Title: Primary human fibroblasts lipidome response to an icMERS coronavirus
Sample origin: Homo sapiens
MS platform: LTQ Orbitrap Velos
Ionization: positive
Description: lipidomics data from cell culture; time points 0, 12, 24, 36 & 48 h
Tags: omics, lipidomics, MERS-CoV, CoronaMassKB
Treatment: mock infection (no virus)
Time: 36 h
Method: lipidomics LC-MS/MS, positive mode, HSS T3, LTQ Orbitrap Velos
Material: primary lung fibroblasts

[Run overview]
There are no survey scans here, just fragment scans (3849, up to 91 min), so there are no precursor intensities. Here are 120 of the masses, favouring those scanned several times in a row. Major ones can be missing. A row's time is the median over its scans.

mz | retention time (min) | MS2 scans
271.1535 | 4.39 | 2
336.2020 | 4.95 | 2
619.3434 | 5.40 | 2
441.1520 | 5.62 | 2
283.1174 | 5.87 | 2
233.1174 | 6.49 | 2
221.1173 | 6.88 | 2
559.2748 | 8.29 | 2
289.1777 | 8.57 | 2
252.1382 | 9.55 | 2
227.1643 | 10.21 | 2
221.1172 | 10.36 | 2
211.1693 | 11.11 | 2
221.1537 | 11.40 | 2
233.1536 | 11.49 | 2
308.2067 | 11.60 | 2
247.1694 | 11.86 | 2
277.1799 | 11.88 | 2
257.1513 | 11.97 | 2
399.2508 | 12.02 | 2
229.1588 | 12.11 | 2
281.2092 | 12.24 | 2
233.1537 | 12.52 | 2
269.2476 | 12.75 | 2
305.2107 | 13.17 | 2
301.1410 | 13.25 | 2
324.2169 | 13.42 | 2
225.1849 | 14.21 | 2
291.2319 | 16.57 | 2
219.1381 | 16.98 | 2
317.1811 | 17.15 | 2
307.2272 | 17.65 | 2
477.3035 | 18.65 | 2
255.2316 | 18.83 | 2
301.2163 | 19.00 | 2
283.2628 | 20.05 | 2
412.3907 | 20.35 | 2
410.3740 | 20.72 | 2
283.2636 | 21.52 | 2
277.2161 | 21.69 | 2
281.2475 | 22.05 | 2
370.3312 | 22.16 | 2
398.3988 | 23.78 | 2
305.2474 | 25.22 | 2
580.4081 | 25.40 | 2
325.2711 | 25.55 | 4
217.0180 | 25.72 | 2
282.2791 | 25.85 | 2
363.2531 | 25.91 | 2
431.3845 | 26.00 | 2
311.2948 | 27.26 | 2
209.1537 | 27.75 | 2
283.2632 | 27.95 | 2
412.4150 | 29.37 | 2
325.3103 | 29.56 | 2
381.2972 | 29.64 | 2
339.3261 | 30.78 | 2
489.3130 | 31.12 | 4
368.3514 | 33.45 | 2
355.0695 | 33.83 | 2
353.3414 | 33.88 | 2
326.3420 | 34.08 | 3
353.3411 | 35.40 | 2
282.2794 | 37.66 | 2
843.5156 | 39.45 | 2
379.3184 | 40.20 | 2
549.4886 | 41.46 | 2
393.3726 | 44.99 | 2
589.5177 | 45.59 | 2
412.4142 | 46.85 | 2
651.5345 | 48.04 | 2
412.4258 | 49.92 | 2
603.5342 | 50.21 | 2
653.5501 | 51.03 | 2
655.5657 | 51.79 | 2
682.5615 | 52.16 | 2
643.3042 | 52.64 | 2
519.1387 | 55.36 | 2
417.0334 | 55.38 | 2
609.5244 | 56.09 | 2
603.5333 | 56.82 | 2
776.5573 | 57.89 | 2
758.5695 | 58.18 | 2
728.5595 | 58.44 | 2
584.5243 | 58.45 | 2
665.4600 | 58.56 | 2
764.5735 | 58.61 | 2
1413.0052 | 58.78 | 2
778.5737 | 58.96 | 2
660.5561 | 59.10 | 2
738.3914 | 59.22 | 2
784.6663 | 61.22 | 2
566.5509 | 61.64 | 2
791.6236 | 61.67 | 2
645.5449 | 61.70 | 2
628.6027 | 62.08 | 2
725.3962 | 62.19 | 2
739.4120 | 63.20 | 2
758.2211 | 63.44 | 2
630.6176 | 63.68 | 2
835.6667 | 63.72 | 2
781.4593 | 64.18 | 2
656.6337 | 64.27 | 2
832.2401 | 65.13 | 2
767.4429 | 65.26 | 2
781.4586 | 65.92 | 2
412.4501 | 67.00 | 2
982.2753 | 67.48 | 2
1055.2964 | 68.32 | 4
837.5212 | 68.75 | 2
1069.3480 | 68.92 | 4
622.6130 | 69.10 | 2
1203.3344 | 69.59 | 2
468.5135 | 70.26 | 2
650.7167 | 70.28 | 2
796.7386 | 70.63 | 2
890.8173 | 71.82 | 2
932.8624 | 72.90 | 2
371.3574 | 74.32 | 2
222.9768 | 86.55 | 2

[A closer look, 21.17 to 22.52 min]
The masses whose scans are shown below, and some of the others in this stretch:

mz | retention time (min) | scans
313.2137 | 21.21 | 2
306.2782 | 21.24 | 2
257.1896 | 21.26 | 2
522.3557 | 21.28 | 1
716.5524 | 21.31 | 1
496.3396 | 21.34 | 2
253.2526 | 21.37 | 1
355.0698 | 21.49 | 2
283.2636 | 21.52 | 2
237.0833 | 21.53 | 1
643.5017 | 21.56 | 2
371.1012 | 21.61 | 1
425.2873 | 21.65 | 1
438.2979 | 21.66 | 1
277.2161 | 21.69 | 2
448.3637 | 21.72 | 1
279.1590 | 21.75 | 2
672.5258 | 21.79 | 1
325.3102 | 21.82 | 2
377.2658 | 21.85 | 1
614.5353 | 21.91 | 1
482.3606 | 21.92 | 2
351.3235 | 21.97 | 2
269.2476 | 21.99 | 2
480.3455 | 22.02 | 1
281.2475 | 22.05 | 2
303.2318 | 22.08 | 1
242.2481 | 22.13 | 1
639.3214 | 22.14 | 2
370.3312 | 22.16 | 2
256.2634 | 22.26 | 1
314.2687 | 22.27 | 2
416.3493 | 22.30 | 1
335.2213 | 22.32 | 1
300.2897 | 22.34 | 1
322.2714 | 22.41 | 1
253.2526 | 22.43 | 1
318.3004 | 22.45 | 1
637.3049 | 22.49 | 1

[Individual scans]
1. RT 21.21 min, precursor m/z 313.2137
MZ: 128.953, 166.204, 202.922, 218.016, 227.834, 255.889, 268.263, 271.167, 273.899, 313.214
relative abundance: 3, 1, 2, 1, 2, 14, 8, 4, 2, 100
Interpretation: Composition C19H30NaO2+; not identified further. This ion alone may not settle the call.

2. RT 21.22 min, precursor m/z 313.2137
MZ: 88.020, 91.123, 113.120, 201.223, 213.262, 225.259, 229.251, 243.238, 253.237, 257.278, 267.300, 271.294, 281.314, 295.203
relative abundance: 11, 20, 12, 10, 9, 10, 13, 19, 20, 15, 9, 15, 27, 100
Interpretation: Composition C19H30NaO2+; not identified further. This ion alone may not settle the call.

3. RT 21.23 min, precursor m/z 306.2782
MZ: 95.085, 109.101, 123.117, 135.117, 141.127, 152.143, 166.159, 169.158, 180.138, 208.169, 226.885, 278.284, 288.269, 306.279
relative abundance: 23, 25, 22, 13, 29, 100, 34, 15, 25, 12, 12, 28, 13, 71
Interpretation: Composition C20H36NO+; not identified further.
Peak assignments:
- 95.085: C7H11+
- 109.101: C8H13+
- 123.117: C9H15+
- 135.117: C10H15+
- 141.127: C9H17O+
- 152.143: C10H18N+
- 166.159: C11H20N+
- 169.158: C11H21O+
- 180.138: C11H18NO+
- 208.169: C13H22NO+ loss of C7H14
- 278.284: C19H36N+ loss of CO
- 288.269: C20H34N+ loss of H2O
- 306.279: precursor

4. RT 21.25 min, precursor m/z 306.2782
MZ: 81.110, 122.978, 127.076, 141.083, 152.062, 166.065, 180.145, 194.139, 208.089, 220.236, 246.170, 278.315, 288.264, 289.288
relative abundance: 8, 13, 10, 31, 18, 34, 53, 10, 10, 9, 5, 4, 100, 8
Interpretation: Tentative composition C20H36NO+.

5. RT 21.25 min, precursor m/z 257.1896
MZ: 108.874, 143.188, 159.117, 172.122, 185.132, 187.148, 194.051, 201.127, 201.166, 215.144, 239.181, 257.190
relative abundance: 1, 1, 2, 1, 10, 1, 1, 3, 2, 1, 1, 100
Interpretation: Composition C18H25O+; not identified further.
Peak assignments:
- 159.117: C12H15+ loss of C6H10O
- 185.132: C14H17+ loss of C4H8O
- 187.148: C14H19+ loss of C4H6O
- 201.127: C14H17O+ loss of C4H8
- 215.144: C15H19O+ loss of C3H6
- 257.190: precursor

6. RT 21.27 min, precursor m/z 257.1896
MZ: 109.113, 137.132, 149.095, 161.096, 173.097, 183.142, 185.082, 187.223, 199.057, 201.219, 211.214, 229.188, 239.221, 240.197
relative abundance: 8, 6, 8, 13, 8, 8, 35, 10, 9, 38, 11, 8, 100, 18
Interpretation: Composition C18H25O+; not identified further. A better scan would help confirm this. Some main peaks are unassigned, so the spectrum may be mixed.

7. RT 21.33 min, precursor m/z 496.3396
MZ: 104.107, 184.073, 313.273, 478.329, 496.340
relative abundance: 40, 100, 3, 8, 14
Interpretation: Fragments are those of a lysophosphatidylcholine. Mass fits LPC 16:0, C24H50NO7P, as [M+H]+.
Peak assignments:
- 104.107: C5H14NO+
- 184.073: C5H15NO4P+
- 478.329: C24H49NO6P+ loss of H2O
- 496.340: precursor

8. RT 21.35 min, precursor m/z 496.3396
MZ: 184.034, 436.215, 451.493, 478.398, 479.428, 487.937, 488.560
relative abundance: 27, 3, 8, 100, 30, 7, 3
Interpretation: Composition C24H51NO7P+; not identified further. A better scan would help confirm this. Some main peaks are unassigned, so the spectrum may be mixed.

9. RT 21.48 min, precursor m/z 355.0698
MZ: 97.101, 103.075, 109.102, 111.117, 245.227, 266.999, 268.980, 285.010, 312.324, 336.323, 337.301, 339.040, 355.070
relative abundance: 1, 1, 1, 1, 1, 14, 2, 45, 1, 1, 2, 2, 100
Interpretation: Likely siloxane background ion.

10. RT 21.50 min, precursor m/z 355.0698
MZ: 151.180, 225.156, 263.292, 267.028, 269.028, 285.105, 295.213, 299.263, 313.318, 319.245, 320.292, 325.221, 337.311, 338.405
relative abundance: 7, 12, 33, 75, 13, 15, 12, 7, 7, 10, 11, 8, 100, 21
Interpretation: Likely siloxane background ion. A better scan would help confirm this.

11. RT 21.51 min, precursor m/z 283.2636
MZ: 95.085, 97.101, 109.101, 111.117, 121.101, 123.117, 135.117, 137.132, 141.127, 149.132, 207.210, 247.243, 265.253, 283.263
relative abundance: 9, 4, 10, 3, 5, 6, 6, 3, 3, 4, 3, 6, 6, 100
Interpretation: Likely formula C18H34O2 ([M+H]+, ion C18H35O2+).
Peak assignments:
- 95.085: C7H11+
- 97.101: C7H13+
- 109.101: C8H13+
- 111.117: C8H15+
- 121.101: C9H13+
- 123.117: C9H15+
- 135.117: C10H15+
- 137.132: C10H17+
- 141.127: C9H17O+
- 149.132: C11H17+
- 207.210: C15H27+ loss of C3H8O2
- 247.243: C18H31+ loss of 2 H2O
- 265.253: C18H33O+ loss of H2O
- 283.263: precursor

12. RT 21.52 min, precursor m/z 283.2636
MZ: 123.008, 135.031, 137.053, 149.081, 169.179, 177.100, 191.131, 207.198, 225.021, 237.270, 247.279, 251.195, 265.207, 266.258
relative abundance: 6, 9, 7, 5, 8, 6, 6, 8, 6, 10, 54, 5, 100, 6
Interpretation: Composition C18H35O2+; not identified further. A better scan would help confirm this. Some main peaks are unassigned, so the spectrum may be mixed.

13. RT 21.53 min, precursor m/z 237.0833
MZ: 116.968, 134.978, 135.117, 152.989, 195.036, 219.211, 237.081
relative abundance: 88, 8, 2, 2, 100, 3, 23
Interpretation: Likely inorganic or metal-containing ion.

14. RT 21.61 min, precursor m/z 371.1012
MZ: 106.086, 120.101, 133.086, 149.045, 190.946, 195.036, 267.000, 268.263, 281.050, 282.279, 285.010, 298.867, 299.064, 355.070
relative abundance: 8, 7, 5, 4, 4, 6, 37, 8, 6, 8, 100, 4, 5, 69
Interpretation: Likely siloxane background ion. A better scan would help confirm this.

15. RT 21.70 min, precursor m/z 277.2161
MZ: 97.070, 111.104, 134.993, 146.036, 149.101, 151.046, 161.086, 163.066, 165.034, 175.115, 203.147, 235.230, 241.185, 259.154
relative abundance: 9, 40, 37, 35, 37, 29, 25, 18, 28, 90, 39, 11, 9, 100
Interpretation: Composition C18H29O2+; not identified further. A better scan would help confirm this. Some main peaks are unassigned, so the spectrum may be mixed.

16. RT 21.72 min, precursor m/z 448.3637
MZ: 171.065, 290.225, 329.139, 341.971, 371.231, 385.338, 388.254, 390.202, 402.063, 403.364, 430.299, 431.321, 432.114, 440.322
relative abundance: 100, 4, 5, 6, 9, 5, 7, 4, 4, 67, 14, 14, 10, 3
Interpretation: Tentative composition C24H50NO6+.
Peak assignments:
- 171.065: C8H11O4+

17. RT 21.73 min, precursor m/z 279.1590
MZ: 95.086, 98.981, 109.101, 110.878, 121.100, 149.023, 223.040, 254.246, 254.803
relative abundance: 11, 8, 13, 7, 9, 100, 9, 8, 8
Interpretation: Likely formula C16H22O4 ([M+H]+, ion C16H23O4+). Class: Benzene and substituted derivatives.
Peak assignments:
- 95.086: C7H11+
- 109.101: C8H13+
- 121.100: C9H13+
- 149.023: C8H5O3+

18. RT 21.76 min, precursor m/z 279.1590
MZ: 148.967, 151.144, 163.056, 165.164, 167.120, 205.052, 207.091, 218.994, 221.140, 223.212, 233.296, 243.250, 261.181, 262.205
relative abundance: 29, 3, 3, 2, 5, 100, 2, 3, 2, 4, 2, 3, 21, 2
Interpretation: Composition C16H23O4+; not identified further. A better scan would help confirm this. Some main peaks are unassigned, so the spectrum may be mixed.

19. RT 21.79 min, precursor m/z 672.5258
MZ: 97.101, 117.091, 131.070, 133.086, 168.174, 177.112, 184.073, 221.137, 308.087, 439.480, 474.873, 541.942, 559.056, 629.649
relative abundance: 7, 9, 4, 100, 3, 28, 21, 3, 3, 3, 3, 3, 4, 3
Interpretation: Tentatively CCCCCCCCCCCCCCOCCOCCOCCOCCOCCOCCOCCOCCOCCOCCO or a related isomer (C34H70O11, [M+NH4]+). Class: Organooxygen compounds.
Peak assignments:
- 97.101: C7H13+
- 117.091: C6H13O2+
- 133.086: C6H13O3+
- 177.112: C8H17O4+
Ranked candidates for C34H70O11 [M+NH4]+:
- 0.38 CCCCCCCCCCCCCCOCCOCCOCCOCCOCCOCCOCCOCCOCCOCCO
- 0.62 other

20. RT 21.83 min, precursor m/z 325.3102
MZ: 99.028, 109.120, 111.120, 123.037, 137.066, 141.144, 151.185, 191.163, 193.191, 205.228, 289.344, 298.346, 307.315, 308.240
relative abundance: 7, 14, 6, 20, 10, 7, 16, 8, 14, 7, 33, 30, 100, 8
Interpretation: Composition C21H41O2+; not identified further. A better scan would help confirm this. Some main peaks are unassigned, so the spectrum may be mixed.

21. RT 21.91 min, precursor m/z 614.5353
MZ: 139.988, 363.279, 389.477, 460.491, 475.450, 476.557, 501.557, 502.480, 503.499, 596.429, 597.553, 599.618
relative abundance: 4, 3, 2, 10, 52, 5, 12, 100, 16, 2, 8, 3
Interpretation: Tentative composition C36H72NO6+. A better scan would help confirm this.

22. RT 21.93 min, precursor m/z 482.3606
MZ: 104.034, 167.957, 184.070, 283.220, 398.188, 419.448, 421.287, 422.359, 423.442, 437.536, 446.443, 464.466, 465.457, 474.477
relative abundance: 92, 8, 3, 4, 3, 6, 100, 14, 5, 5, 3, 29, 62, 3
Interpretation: Composition C24H53NO6P+; not identified further. A better scan would help confirm this. Some main peaks are unassigned, so the spectrum may be mixed.

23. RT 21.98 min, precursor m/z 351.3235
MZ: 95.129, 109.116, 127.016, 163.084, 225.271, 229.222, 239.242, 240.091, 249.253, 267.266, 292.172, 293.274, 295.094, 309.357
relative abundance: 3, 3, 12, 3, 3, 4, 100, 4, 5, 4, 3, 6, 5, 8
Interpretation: Tentative composition C19H39N6+. A better scan would help confirm this. Some main peaks are unassigned, so the spectrum may be mixed.

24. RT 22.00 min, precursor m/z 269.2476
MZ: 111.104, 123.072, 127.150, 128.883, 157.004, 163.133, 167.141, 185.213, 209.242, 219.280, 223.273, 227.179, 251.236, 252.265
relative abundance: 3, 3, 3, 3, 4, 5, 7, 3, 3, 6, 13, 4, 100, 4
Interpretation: Likely formula C17H32O2 ([M+H]+, ion C17H33O2+).
Peak assignments:
- 251.236: C17H31O+ loss of H2O

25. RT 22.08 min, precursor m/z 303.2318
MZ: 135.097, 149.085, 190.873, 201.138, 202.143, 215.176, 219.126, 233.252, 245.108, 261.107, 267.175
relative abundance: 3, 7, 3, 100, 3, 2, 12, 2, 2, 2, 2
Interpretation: Composition C20H31O2+; not identified further. A better scan would help confirm this. Some main peaks are unassigned, so the spectrum may be mixed.

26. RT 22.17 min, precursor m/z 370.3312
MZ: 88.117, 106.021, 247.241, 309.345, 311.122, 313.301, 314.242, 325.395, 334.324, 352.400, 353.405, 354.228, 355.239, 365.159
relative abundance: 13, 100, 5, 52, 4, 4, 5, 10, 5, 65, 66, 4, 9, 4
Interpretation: Composition C22H44NO3+; not identified further. A better scan would help confirm this. Some main peaks are unassigned, so the spectrum may be mixed.

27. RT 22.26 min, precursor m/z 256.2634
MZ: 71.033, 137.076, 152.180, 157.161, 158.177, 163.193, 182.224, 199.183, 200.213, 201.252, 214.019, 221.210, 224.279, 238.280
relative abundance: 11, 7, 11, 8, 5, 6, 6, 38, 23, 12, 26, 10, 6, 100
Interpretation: Tentative composition C16H34NO+. Some main peaks are unassigned, so the spectrum may be mixed.

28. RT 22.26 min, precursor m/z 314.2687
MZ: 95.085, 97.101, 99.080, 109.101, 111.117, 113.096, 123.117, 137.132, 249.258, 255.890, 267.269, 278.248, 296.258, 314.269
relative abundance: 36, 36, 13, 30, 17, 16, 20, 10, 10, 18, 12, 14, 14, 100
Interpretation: Likely formula C18H35NO3 ([M+H]+, ion C18H36NO3+).
Peak assignments:
- 95.085: C7H11+
- 97.101: C7H13+
- 99.080: C6H11O+
- 109.101: C8H13+
- 111.117: C8H15+
- 113.096: C7H13O+
- 123.117: C9H15+
- 137.132: C10H17+
- 278.248: C18H32NO+ loss of 2 H2O
- 296.258: C18H34NO2+ loss of H2O
- 314.269: precursor

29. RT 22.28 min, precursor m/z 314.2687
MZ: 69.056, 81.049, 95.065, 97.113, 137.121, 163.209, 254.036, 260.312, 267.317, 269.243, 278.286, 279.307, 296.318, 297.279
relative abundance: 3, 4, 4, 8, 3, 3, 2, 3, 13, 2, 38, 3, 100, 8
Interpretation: Tentative composition C18H36NO3+. Some main peaks are unassigned, so the spectrum may be mixed.

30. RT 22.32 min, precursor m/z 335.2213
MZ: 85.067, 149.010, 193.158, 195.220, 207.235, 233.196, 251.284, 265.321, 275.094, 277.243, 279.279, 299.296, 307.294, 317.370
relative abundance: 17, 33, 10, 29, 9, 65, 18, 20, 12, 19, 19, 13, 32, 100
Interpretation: Tentative composition C20H31O4+. Some main peaks are unassigned, so the spectrum may be mixed.

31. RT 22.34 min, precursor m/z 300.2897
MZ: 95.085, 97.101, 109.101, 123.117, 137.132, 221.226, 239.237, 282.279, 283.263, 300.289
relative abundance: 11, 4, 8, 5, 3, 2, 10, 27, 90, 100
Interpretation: Likely Palmitoylethanolamide, CCCCCCCCCCCCCCCC(=O)NCCO or a close isomer (C18H37NO2, [M+H]+). Class: Organonitrogen compounds.
Peak assignments:
- 95.085: C7H11+
- 97.101: C7H13+
- 109.101: C8H13+
- 123.117: C9H15+
- 239.237: C16H31O+ loss of C2H7NO
- 282.279: C18H36NO+ loss of H2O
- 283.263: C18H35O2+ loss of NH3
- 300.289: precursor

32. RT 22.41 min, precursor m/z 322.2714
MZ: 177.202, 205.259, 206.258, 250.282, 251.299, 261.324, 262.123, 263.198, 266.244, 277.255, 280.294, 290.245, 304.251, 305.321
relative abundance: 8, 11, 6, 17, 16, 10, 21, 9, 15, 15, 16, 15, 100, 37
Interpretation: Elutes with scan 31, and the two masses fit one molecule, C18H37NO2, as [M+H]+ there and [M+Na]+ here. The ion is then C18H37NNaO2+.

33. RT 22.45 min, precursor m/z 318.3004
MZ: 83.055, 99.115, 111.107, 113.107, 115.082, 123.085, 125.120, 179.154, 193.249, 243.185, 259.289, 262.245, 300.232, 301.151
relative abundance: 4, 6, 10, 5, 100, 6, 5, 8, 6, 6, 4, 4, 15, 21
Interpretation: Tentative composition C18H40NO3+. Some main peaks are unassigned, so the spectrum may be mixed.

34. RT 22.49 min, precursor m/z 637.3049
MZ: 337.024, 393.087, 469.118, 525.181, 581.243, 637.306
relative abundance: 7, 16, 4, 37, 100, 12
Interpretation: Mass differences fit C4H8 to 581.243. Formula candidates: C29H49O15+, score 0.68; C33H51O8P2+, score 0.26. The first would be C29H48O15 as [M+H]+. If C29H49O15+: peaks explained: 581.243 C25H41O15+, 525.181 C21H33O15+, 469.118 C17H25O15+, 393.087 C11H21O15+. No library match.

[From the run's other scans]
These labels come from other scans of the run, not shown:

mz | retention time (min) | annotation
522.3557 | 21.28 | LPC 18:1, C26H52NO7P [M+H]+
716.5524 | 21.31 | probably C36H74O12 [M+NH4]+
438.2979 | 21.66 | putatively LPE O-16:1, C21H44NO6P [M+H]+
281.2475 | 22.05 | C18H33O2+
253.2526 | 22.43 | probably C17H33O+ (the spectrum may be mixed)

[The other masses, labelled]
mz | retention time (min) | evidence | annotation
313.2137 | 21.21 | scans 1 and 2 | probably C19H30NaO2+
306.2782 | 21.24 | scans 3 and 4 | C20H36NO+
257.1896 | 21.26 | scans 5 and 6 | C18H25O+
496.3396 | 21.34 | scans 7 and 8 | LPC 16:0, C24H50NO7P [M+H]+
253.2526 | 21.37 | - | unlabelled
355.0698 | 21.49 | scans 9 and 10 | probably a siloxane background ion
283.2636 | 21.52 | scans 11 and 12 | probably C18H34O2 [M+H]+
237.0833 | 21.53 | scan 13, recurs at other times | probably an inorganic or metal-containing ion (perhaps background, or a peak's tail)
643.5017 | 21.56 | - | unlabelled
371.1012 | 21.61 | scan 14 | probably a siloxane background ion
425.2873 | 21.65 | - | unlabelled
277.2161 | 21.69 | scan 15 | probably C18H29O2+ (the spectrum may be mixed)
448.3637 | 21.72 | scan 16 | tentatively C24H50NO6+
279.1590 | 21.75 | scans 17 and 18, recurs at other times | probably C16H22O4 [M+H]+ (perhaps background, or a peak's tail)
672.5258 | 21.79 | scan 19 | tentatively CCCCCCCCCCCCCCOCCOCCOCCOCCOCCOCCOCCOCCOCCOCCO or an isomer, C34H70O11 [M+NH4]+, usually a lab contaminant
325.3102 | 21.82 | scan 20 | probably C21H41O2+ (the spectrum may be mixed)
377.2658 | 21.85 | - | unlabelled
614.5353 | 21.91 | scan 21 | tentatively C36H72NO6+
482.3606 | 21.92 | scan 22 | probably C24H53NO6P+ (the spectrum may be mixed)
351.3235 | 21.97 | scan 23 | tentatively C19H39N6+ (the spectrum may be mixed)
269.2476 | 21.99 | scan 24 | probably C17H32O2 [M+H]+
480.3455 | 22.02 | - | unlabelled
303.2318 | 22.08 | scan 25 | probably C20H31O2+ (the spectrum may be mixed)
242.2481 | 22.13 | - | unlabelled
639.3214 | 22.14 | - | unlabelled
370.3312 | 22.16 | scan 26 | probably C22H44NO3+ (the spectrum may be mixed)
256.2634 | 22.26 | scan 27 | tentatively C16H34NO+ (the spectrum may be mixed)
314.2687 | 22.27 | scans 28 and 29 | probably C18H35NO3 [M+H]+
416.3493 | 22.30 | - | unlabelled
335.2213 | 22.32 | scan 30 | tentatively C20H31O4+ (the spectrum may be mixed)
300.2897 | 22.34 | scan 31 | likely Palmitoylethanolamide or an isomer, C18H37NO2 [M+H]+
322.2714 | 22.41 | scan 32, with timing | probably [M+Na]+ of the molecule that gives 300.2897 (likely Palmitoylethanolamide or an isomer)
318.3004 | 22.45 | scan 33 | tentatively C18H40NO3+ (the spectrum may be mixed)
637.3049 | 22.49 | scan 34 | unlabelled

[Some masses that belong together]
- At 22.34 min, 2 masses probably come from one molecule, likely Palmitoylethanolamide or an isomer (C18H37NO2): 300.2897 [M+H]+ and 322.2714 [M+Na]+.